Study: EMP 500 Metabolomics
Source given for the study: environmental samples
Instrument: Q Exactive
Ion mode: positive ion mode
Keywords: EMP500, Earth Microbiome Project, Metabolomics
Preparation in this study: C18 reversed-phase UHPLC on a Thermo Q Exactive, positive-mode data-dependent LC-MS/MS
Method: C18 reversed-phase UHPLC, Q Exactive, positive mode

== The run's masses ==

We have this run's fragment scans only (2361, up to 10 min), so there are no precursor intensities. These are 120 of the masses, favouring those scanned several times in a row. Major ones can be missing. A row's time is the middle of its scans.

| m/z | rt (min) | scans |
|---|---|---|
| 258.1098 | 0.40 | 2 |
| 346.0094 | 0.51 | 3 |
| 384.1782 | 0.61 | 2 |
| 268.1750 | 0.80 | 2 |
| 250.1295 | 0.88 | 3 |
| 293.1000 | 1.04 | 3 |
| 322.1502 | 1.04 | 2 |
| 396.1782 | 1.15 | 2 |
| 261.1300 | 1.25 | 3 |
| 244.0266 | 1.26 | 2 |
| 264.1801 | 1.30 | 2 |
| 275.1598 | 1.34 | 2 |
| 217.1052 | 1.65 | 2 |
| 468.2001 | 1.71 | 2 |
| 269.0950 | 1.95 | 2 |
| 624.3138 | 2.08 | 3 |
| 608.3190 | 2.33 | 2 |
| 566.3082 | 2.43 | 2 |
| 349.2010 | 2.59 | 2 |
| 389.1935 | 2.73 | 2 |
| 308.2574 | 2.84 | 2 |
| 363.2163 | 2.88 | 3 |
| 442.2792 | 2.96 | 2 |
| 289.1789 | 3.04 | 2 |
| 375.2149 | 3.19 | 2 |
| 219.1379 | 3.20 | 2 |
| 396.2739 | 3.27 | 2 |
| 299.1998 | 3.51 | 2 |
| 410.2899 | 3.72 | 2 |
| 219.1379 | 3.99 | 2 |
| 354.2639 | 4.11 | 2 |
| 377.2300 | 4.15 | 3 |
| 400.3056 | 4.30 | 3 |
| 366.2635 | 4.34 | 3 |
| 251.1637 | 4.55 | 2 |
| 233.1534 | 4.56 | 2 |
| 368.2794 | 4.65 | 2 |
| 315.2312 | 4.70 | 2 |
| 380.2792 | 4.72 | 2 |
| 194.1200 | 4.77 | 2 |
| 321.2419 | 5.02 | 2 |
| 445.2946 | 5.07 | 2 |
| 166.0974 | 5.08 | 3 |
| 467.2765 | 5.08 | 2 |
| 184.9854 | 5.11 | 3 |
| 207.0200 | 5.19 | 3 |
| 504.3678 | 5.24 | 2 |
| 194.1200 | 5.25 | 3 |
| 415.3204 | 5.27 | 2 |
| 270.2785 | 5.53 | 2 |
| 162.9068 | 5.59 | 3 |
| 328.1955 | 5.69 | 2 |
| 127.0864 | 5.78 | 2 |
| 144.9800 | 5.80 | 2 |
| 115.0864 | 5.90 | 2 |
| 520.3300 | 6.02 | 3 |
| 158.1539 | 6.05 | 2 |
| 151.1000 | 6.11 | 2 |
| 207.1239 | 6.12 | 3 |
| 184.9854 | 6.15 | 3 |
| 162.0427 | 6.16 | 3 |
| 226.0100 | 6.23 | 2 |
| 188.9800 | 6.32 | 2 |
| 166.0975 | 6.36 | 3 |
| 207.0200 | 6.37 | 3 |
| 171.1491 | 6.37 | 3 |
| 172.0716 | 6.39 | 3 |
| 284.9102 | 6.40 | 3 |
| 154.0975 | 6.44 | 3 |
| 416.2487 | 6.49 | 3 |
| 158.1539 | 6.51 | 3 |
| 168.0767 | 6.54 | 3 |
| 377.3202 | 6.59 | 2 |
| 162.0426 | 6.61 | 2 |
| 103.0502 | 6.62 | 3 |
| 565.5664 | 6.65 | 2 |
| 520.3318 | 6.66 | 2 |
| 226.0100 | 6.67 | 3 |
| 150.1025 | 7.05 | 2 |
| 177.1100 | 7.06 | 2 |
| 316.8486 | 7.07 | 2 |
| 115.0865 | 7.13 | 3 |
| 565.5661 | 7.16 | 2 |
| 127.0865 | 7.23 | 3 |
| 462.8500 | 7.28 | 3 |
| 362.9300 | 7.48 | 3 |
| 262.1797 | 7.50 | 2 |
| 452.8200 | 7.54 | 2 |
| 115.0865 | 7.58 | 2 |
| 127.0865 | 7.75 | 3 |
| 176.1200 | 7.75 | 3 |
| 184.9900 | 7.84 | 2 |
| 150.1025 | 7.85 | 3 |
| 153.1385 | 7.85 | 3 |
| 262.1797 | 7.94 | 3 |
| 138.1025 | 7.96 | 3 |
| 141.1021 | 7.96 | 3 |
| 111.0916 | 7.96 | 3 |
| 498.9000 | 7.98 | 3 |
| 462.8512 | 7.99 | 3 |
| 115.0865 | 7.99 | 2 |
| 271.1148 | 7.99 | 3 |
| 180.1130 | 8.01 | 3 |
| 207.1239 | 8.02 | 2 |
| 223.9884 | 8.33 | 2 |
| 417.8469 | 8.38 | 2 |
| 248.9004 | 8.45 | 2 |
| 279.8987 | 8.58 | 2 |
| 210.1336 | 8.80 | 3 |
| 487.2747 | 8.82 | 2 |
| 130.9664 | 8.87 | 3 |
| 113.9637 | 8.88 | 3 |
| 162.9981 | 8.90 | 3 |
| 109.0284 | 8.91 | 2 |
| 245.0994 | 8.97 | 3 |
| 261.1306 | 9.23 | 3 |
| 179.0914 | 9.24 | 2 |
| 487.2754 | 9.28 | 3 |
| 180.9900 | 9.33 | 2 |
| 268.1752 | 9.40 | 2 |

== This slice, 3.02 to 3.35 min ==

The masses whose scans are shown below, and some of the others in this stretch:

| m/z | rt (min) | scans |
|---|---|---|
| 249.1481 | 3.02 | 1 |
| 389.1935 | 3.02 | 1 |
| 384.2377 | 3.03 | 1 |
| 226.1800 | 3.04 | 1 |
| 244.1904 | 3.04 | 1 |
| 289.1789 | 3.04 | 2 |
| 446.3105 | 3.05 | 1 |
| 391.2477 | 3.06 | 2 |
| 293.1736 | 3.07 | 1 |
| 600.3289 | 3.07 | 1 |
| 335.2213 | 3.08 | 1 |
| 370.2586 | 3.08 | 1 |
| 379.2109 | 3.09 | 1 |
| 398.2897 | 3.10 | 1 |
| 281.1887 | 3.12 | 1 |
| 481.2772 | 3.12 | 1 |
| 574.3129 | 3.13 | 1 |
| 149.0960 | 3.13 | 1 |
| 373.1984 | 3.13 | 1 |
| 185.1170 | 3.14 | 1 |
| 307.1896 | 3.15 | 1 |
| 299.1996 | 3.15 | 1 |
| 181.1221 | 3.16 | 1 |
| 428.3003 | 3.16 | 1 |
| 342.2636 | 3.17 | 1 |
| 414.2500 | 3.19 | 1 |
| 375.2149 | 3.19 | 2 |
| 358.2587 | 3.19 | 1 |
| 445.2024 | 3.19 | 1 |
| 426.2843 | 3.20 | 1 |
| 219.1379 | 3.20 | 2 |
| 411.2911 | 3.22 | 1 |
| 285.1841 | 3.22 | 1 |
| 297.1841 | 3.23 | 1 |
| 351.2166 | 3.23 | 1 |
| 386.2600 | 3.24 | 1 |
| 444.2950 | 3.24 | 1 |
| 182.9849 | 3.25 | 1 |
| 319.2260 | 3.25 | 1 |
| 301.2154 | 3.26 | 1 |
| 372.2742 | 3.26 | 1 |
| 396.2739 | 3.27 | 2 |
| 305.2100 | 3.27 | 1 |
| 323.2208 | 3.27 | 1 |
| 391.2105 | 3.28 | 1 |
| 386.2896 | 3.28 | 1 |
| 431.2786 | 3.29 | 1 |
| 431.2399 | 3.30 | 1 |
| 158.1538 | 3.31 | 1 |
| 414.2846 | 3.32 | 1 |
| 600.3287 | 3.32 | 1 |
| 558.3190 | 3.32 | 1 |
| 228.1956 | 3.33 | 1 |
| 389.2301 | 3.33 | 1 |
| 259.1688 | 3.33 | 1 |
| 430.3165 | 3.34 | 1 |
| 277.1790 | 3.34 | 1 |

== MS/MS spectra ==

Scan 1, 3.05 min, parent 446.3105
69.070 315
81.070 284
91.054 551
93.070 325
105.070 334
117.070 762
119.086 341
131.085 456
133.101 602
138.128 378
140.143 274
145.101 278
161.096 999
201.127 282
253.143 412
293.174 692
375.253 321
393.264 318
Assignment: The ion is C23H44NO7+.
Annotated peaks:
  69.070 C5H9+
  81.070 C6H9+
  91.054 C7H7+
  93.070 C7H9+
  105.070 C8H9+
  117.070 C9H9+
  119.086 C9H11+
  131.085 C10H11+
  133.101 C10H13+
  145.101 C11H13+
  161.096 C11H13O+
  201.127 C14H17O+
  375.253 C23H35O4+
  393.264 C23H37O5+ (2 H2O + NH3 lost)

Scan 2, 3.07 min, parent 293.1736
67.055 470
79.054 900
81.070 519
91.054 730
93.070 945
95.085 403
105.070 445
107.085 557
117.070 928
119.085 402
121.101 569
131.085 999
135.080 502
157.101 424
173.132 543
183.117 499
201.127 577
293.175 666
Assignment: The ion is C17H25O4+.
Annotated peaks:
  67.055 C5H7+
  79.054 C6H7+
  81.070 C6H9+
  91.054 C7H7+
  93.070 C7H9+
  95.085 C7H11+
  105.070 C8H9+
  107.085 C8H11+
  117.070 C9H9+
  119.085 C9H11+
  121.101 C9H13+
  131.085 C10H11+
  135.080 C9H11O+
  157.101 C12H13+
  173.132 C13H17+
  183.117 C14H15+
  201.127 C14H17O+ (C3H8O3 lost)
  293.175 C17H25O4+ precursor

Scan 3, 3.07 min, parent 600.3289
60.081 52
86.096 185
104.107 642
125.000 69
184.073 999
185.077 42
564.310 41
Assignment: Likely formula C30H50NO9P ([M+H]+, ion C30H51NO9P+).
Annotated peaks:
  60.081 C3H10N+
  86.096 C5H12N+
  104.107 C5H14NO+
  125.000 C2H6O4P+
  184.073 C5H15NO4P+
  564.310 C30H47NO7P+ (2 H2O lost)

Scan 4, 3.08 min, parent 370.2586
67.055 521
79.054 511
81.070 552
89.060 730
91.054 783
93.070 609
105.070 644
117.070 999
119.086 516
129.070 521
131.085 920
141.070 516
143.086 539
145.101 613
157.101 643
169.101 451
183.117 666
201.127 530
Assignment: The ion is C20H36NO5+.
Annotated peaks:
  67.055 C5H7+
  79.054 C6H7+
  81.070 C6H9+
  91.054 C7H7+
  93.070 C7H9+
  105.070 C8H9+
  117.070 C9H9+
  119.086 C9H11+
  129.070 C10H9+
  131.085 C10H11+
  141.070 C11H9+
  143.086 C11H11+
  145.101 C11H13+
  157.101 C12H13+
  169.101 C13H13+
  183.117 C14H15+
  201.127 C14H17O+

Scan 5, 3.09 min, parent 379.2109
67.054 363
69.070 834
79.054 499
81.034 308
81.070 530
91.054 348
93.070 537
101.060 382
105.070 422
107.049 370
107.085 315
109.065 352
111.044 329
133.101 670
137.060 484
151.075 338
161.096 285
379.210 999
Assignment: Likely formula C21H30O6 ([M+H]+, ion C21H31O6+).
Annotated peaks:
  67.054 C5H7+
  69.070 C5H9+
  79.054 C6H7+
  81.034 C5H5O+
  81.070 C6H9+
  91.054 C7H7+
  93.070 C7H9+
  101.060 C5H9O2+
  105.070 C8H9+
  107.049 C7H7O+
  107.085 C8H11+
  109.065 C7H9O+
  111.044 C6H7O2+
  133.101 C10H13+
  137.060 C8H9O2+
  151.075 C9H11O2+
  161.096 C11H13O+
  379.210 C21H31O6+ precursor

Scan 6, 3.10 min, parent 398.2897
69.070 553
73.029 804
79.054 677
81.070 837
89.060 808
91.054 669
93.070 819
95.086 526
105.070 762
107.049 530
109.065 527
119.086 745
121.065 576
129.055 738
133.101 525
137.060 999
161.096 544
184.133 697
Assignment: The ion is C22H40NO5+.
Annotated peaks:
  69.070 C5H9+
  73.029 C3H5O2+
  79.054 C6H7+
  81.070 C6H9+
  91.054 C7H7+
  93.070 C7H9+
  95.086 C7H11+
  105.070 C8H9+
  107.049 C7H7O+
  109.065 C7H9O+
  119.086 C9H11+
  121.065 C8H9O+
  129.055 C6H9O3+
  133.101 C10H13+
  137.060 C8H9O2+
  161.096 C11H13O+
  184.133 C10H18NO2+

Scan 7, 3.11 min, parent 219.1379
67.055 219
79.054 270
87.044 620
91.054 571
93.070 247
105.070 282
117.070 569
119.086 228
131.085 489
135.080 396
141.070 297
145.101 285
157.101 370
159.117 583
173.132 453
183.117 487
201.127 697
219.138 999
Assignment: The ion is C14H19O2+.
Annotated peaks:
  67.055 C5H7+
  79.054 C6H7+
  87.044 C4H7O2+
  91.054 C7H7+
  93.070 C7H9+
  105.070 C8H9+
  117.070 C9H9+
  119.086 C9H11+
  131.085 C10H11+ (C4H8O2 lost)
  135.080 C9H11O+ (C5H8O lost)
  141.070 C11H9+
  145.101 C11H13+ (C3H6O2 lost)
  157.101 C12H13+ (C2H6O2 lost)
  159.117 C12H15+ (C2H4O2 lost)
  173.132 C13H17+ (CH2O2 lost)
  183.117 C14H15+ (2 H2O lost)
  201.127 C14H17O+ (H2O lost)
  219.138 C14H19O2+ precursor

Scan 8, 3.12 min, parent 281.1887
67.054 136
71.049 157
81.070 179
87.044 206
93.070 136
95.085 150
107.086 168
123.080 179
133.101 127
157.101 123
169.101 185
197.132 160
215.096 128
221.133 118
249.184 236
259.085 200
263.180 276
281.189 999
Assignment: Ion formula probably C20H25O+.
Annotated peaks:
  67.054 C5H7+
  71.049 C4H7O+
  81.070 C6H9+
  93.070 C7H9+
  95.085 C7H11+
  107.086 C8H11+
  123.080 C8H11O+
  133.101 C10H13+
  157.101 C12H13+
  169.101 C13H13+
  197.132 C15H17+ (C5H8O lost)
  221.133 C17H17+ (C3H8O lost)
  263.180 C20H23+ (H2O lost)
  281.189 C20H25O+ precursor

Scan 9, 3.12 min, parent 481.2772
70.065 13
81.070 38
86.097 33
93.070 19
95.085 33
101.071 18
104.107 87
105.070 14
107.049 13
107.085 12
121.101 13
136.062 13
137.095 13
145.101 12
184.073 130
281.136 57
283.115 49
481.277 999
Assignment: Small ions: 145.101 C11H13+, 121.101 C9H13+, 107.085 C8H11+, 105.070 C8H9+, 104.107 C5H14NO+, 101.071 C4H9N2O+, 95.085 C7H11+, 93.070 C7H9+, 86.097 C5H12N+, 81.070 C6H9+, 70.065 C4H8N+. Commonly read as 104.107 (choline), though other structures fit.

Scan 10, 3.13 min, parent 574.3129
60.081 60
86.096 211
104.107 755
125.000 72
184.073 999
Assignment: Likely formula C28H48NO9P ([M+H]+, ion C28H49NO9P+).
Annotated peaks:
  60.081 C3H10N+
  86.096 C5H12N+
  104.107 C5H14NO+
  125.000 C2H6O4P+
  184.073 C5H15NO4P+

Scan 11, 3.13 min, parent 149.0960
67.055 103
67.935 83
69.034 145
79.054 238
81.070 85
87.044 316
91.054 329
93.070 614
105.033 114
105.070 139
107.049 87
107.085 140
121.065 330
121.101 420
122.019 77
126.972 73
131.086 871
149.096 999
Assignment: The ion is C10H13O+.
Annotated peaks:
  67.055 C5H7+ (C5H6O lost)
  69.034 C4H5O+ (C6H8 lost)
  79.054 C6H7+ (C4H6O lost)
  81.070 C6H9+ (C4H4O lost)
  91.054 C7H7+ (C3H6O lost)
  93.070 C7H9+ (C3H4O lost)
  105.033 C7H5O+ (C3H8 lost)
  105.070 C8H9+ (C2H4O lost)
  107.049 C7H7O+ (C3H6 lost)
  107.085 C8H11+ (C2H2O lost)
  121.065 C8H9O+ (C2H4 lost)
  121.101 C9H13+ (CO lost)
  131.086 C10H11+ (H2O lost)
  149.096 C10H13O+ precursor

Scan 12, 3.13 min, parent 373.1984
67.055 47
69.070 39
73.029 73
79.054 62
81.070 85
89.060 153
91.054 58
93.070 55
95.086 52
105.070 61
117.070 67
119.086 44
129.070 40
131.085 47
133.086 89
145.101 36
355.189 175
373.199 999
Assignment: Ion formula probably C20H30NaO5+.
Annotated peaks:
  67.055 C5H7+
  69.070 C5H9+
  73.029 C3H5O2+
  79.054 C6H7+
  81.070 C6H9+
  91.054 C7H7+
  93.070 C7H9+
  95.086 C7H11+
  105.070 C8H9+
  117.070 C9H9+
  119.086 C9H11+
  129.070 C10H9+
  131.085 C10H11+
  145.101 C11H13+
  355.189 C20H28NaO4+ (H2O lost)
  373.199 C20H30NaO5+ precursor

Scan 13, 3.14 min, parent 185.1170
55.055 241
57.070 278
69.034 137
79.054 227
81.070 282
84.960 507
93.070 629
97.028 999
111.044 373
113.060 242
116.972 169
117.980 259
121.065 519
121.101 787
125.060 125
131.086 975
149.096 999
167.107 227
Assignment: Likely formula C10H16O3 ([M+H]+, ion C10H17O3+).
Annotated peaks:
  55.055 C4H7+
  57.070 C4H9+
  69.034 C4H5O+
  79.054 C6H7+
  81.070 C6H9+
  93.070 C7H9+ (C3H8O3 lost)
  97.028 C5H5O2+ (C5H12O lost)
  111.044 C6H7O2+ (C4H10O lost)
  113.060 C6H9O2+ (C4H8O lost)
  121.065 C8H9O+
  121.101 C9H13+ (CH2O2 + H2O lost)
  125.060 C7H9O2+ (C3H8O lost)
  131.086 C10H11+ (3 H2O lost)
  149.096 C10H13O+ (2 H2O lost)
  167.107 C10H15O2+ (H2O lost)

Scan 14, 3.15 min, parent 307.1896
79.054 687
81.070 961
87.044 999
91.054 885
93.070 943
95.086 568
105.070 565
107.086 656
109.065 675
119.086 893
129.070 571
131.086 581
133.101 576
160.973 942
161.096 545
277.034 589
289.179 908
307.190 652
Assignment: Tentatively the lipid FA 18:5;O2 (C18H26O4, [M+H]+).
Annotated peaks:
  79.054 C6H7+
  81.070 C6H9+
  87.044 C4H7O2+
  91.054 C7H7+
  93.070 C7H9+
  95.086 C7H11+
  105.070 C8H9+
  107.086 C8H11+
  109.065 C7H9O+
  119.086 C9H11+
  129.070 C10H9+
  131.086 C10H11+
  133.101 C10H13+
  161.096 C11H13O+
  289.179 C18H25O3+ (H2O lost)
  307.190 C18H27O4+ precursor

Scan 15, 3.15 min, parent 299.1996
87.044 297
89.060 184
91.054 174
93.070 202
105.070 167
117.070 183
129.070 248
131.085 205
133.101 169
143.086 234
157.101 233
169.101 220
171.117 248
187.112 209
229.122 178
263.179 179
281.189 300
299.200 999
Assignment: The ion is C20H27O2+.
Annotated peaks:
  87.044 C4H7O2+
  91.054 C7H7+
  93.070 C7H9+
  105.070 C8H9+
  117.070 C9H9+
  129.070 C10H9+
  131.085 C10H11+
  133.101 C10H13+
  143.086 C11H11+
  157.101 C12H13+
  169.101 C13H13+
  171.117 C13H15+
  187.112 C13H15O+
  229.122 C15H17O2+ (C5H10 lost)
  263.179 C20H23+ (2 H2O lost)
  281.189 C20H25O+ (H2O lost)
  299.200 C20H27O2+ precursor

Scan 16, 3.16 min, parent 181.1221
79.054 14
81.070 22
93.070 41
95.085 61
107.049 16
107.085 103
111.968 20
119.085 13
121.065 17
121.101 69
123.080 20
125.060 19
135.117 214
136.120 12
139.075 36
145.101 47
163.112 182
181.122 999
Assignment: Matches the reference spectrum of Dihydroactinidiolide. Formula C11H16O2, ion [M+H]+, structure CC1(C)CCCC2(C)OC(=O)C=C12.
Annotated peaks:
  79.054 C6H7+
  81.070 C6H9+
  93.070 C7H9+ (C4H8O2 lost)
  95.085 C7H11+ (C4H6O2 lost)
  107.049 C7H7O+ (C4H10O lost)
  107.085 C8H11+ (C3H6O2 lost)
  119.085 C9H11+ (C2H6O2 lost)
  121.065 C8H9O+ (C3H8O lost)
  121.101 C9H13+ (C2H4O2 lost)
  123.080 C8H11O+ (C3H6O lost)
  125.060 C7H9O2+ (C4H8 lost)
  135.117 C10H15+ (CH2O2 lost)
  139.075 C8H11O2+ (C3H6 lost)
  145.101 C11H13+ (2 H2O lost)
  163.112 C11H15O+ (H2O lost)
  181.122 C11H17O2+ precursor

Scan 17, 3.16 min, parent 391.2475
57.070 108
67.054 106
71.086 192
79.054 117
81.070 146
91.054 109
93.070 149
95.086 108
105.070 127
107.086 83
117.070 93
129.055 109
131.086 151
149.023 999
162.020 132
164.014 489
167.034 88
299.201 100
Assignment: The ion is C23H35O5+. A better scan would help confirm this.
Annotated peaks:
  57.070 C4H9+
  67.054 C5H7+
  71.086 C5H11+
  79.054 C6H7+
  81.070 C6H9+
  91.054 C7H7+
  93.070 C7H9+
  95.086 C7H11+
  105.070 C8H9+
  107.086 C8H11+
  117.070 C9H9+
  129.055 C6H9O3+
  131.086 C10H11+
  149.023 C8H5O3+
  167.034 C8H7O4+
  299.201 C20H27O2+ (C3H8O3 lost)

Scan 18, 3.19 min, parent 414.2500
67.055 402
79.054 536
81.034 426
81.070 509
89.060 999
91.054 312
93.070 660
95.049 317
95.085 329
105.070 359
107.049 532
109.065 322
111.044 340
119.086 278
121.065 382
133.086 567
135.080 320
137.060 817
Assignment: Small ions: 119.086 C9H11+, 105.070 C8H9+, 95.085 C7H11+, 95.049 C6H7O+, 93.070 C7H9+, 91.054 C7H7+, 89.060 C4H9O2+, 81.070 C6H9+, 81.034 C5H5O+, 79.054 C6H7+, 67.055 C5H7+. Commonly read as 91.054 (benzyl or tropylium), 89.060 (polyethylene glycol unit), though other structures fit. Ranked ion formulas (unconfirmed): C21H36NO7+, score 0.24.

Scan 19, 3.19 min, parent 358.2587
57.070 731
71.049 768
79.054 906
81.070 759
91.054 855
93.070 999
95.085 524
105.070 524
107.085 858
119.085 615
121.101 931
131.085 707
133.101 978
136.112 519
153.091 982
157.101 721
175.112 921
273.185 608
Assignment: The ion is C19H36NO5+.
Annotated peaks:
  57.070 C4H9+
  71.049 C4H7O+
  79.054 C6H7+
  81.070 C6H9+
  91.054 C7H7+
  93.070 C7H9+
  95.085 C7H11+
  105.070 C8H9+
  107.085 C8H11+
  119.085 C9H11+
  121.101 C9H13+
  131.085 C10H11+
  133.101 C10H13+
  153.091 C9H13O2+
  157.101 C12H13+
  175.112 C12H15O+
  273.185 C18H25O2+

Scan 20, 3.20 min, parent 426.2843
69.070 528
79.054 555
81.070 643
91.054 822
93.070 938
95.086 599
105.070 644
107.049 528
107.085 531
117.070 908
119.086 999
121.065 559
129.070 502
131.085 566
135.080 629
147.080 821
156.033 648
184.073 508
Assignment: Precursor ion composition C23H40NO6+; no structure assigned.
Annotated peaks:
  69.070 C5H9+
  79.054 C6H7+
  81.070 C6H9+
  91.054 C7H7+
  93.070 C7H9+
  95.086 C7H11+
  105.070 C8H9+
  107.049 C7H7O+
  107.085 C8H11+
  117.070 C9H9+
  119.086 C9H11+
  121.065 C8H9O+
  129.070 C10H9+
  131.085 C10H11+
  135.080 C9H11O+
  147.080 C10H11O+

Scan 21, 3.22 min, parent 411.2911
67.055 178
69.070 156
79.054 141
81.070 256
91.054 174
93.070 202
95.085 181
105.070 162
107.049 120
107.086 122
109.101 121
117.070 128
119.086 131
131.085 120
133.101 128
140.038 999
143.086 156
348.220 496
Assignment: Small ions: 143.086 C11H11+, 133.101 C10H13+, 131.085 C10H11+, 119.086 C9H11+, 117.070 C9H9+, 109.101 C8H13+, 107.086 C8H11+, 107.049 C7H7O+, 105.070 C8H9+, 95.085 C7H11+, 93.070 C7H9+, 91.054 C7H7+, 81.070 C6H9+, 79.054 C6H7+, 69.070 C5H9+, 67.055 C5H7+. Commonly read as 91.054 (benzyl or tropylium), though other structures fit.

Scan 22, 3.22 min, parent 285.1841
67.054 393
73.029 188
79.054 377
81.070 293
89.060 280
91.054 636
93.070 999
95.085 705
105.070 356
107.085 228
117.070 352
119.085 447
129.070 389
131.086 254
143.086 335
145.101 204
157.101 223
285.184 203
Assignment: The ion is C19H25O2+.
Annotated peaks:
  67.054 C5H7+
  73.029 C3H5O2+
  79.054 C6H7+
  81.070 C6H9+
  91.054 C7H7+
  93.070 C7H9+
  95.085 C7H11+
  105.070 C8H9+
  107.085 C8H11+
  117.070 C9H9+
  119.085 C9H11+
  129.070 C10H9+
  131.086 C10H11+
  143.086 C11H11+
  145.101 C11H13+
  157.101 C12H13+
  285.184 C19H25O2+ precursor

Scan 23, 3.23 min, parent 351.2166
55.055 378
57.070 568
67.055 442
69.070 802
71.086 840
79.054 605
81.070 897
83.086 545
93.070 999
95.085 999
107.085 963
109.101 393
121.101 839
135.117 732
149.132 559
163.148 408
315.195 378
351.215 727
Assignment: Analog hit: Prostaglandin H1 | CCCCCC(O)C=CC1C2CC(OO2)C1CCCCCCC(=O)O | [M+H-H2O]+ | delta +13.9793 | +O -H2. Ion formula C20H31O5+. The link is tentative.
Annotated peaks:
  55.055 C4H7+
  57.070 C4H9+
  67.055 C5H7+
  69.070 C5H9+
  79.054 C6H7+
  81.070 C6H9+
  83.086 C6H11+
  93.070 C7H9+
  95.085 C7H11+
  107.085 C8H11+
  109.101 C8H13+
  121.101 C9H13+
  135.117 C10H15+
  149.132 C11H17+
  351.215 C20H31O5+ precursor

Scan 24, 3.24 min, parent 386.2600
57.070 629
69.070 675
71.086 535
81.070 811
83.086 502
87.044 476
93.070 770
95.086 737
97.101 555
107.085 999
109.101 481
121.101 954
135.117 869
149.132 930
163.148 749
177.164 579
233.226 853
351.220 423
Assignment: Small ions: 163.148 C12H19+, 149.132 C11H17+, 135.117 C10H15+, 121.101 C9H13+, 109.101 C8H13+, 107.085 C8H11+, 97.101 C7H13+, 95.086 C7H11+, 93.070 C7H9+, 87.044 C4H7O2+, 83.086 C6H11+, 81.070 C6H9+, 71.086 C5H11+, 69.070 C5H9+, 57.070 C4H9+.

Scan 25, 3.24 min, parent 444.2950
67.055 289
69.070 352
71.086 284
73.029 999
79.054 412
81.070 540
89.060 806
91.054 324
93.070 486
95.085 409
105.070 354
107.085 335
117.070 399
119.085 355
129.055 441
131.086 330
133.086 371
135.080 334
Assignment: Ion formula probably C23H42NO7+.
Annotated peaks:
  67.055 C5H7+
  69.070 C5H9+
  71.086 C5H11+
  73.029 C3H5O2+
  79.054 C6H7+
  81.070 C6H9+
  89.060 C4H9O2+
  91.054 C7H7+
  93.070 C7H9+
  95.085 C7H11+
  105.070 C8H9+
  107.085 C8H11+
  117.070 C9H9+
  119.085 C9H11+
  129.055 C6H9O3+
  131.086 C10H11+
  133.086 C6H13O3+
  135.080 C9H11O+

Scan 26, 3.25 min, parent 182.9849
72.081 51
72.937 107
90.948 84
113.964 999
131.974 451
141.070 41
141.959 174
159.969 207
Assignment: Reads as inorganic or metal-containing ion.

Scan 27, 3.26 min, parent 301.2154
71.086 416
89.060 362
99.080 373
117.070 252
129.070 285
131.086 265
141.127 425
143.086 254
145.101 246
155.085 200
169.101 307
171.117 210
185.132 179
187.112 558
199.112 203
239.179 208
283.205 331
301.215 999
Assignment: The ion is C20H29O2+.
Annotated peaks:
  71.086 C5H11+
  99.080 C6H11O+
  117.070 C9H9+
  129.070 C10H9+
  131.086 C10H11+
  141.127 C9H17O+
  143.086 C11H11+
  145.101 C11H13+
  155.085 C12H11+
  169.101 C13H13+
  171.117 C13H15+
  185.132 C14H17+
  187.112 C13H15O+
  199.112 C14H15O+
  239.179 C18H23+ (C2H6O2 lost)
  283.205 C20H27O+ (H2O lost)
  301.215 C20H29O2+ precursor

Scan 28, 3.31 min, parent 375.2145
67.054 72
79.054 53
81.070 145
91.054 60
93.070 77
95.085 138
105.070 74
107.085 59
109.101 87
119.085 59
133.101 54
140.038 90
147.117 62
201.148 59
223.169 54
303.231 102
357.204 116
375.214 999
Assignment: The ion is C22H31O5+. A better scan would help confirm this.
Annotated peaks:
  67.054 C5H7+
  79.054 C6H7+
  81.070 C6H9+
  91.054 C7H7+
  93.070 C7H9+
  95.085 C7H11+
  105.070 C8H9+
  107.085 C8H11+
  109.101 C8H13+
  119.085 C9H11+
  133.101 C10H13+
  147.117 C11H15+
  201.148 C11H21O3+
  223.169 C14H23O2+
  303.231 C20H31O2+ (C2O3 lost)
  375.214 C22H31O5+ precursor

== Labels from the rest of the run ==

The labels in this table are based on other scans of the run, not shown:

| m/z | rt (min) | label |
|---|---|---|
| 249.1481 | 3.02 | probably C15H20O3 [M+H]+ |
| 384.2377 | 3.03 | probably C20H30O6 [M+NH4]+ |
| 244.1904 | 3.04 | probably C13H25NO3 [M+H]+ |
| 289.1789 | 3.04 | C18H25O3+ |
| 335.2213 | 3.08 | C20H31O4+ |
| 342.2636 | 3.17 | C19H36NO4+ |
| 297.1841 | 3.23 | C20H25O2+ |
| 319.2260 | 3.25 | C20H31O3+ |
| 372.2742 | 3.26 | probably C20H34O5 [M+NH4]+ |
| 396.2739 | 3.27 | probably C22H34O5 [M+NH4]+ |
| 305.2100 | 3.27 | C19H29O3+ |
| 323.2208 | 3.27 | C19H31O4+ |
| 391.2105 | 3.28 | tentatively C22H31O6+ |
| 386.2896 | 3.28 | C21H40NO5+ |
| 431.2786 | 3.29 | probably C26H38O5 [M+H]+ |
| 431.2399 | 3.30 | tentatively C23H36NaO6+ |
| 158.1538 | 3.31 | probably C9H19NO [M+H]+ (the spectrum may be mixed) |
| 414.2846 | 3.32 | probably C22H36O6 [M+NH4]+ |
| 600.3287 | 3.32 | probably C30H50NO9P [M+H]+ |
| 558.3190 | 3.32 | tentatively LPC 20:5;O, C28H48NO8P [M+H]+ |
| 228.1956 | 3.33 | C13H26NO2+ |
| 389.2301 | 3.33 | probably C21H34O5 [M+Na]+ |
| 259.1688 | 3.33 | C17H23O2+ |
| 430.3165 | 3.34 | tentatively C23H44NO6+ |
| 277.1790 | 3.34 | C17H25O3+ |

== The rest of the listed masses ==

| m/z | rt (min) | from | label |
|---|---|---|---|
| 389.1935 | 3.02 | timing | probably [M+Na]+ of the molecule that gives 384.2377 (C20H30O6) |
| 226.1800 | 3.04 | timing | probably [M+H-H2O]+ of the molecule that gives 244.1904 (C13H25NO3) |
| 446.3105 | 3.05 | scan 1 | C23H44NO7+ |
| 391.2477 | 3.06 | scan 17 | probably C23H35O5+ |
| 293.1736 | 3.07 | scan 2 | C17H25O4+ |
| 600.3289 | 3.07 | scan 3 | probably C30H50NO9P [M+H]+ |
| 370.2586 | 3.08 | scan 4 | C20H36NO5+ |
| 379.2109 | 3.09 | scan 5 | probably C21H30O6 [M+H]+ |
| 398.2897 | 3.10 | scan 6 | C22H40NO5+ |
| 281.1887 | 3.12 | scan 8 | tentatively C20H25O+ |
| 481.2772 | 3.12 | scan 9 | unassigned |
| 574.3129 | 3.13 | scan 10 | probably C28H48NO9P [M+H]+ |
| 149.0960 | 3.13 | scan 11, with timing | probably [M+H-2H2O]+ of the molecule that gives 185.1170 (C10H16O3) |
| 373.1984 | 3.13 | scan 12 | tentatively C20H30NaO5+ |
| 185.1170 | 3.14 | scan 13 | probably C10H16O3 [M+H]+ |
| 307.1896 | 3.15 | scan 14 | tentatively FA 18:5;O2, C18H26O4 [M+H]+ |
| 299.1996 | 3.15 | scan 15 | C20H27O2+ |
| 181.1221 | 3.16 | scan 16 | putatively Dihydroactinidiolide, C11H16O2 [M+H]+ |
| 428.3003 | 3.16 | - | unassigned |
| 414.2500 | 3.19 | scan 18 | unassigned |
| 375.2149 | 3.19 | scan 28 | probably C22H31O5+ |
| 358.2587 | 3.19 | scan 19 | C19H36NO5+ |
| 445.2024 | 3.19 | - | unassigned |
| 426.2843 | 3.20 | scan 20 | C23H40NO6+ |
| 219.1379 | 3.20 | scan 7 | C14H19O2+ |
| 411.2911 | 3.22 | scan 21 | unassigned |
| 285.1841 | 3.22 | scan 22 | C19H25O2+ |
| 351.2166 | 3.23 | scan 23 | C20H31O5+ |
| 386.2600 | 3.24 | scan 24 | unassigned |
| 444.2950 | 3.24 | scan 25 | tentatively C23H42NO7+ |
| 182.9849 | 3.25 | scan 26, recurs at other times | probably an inorganic or metal-containing ion (perhaps background, or a peak's tail) |
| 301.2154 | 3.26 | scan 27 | C20H29O2+ |

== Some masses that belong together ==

- At 3.03 min, 2 masses probably come from one molecule, C20H30O6: 384.2377 [M+NH4]+ and 389.1935 [M+Na]+.
- At 3.04 min, 2 masses probably come from one molecule, C13H25NO3: 244.1904 [M+H]+ and 226.1800 [M+H-H2O]+.
- At 3.14 min, 2 masses probably come from one molecule, C10H16O3: 185.1170 [M+H]+ and 149.0960 [M+H-2H2O]+.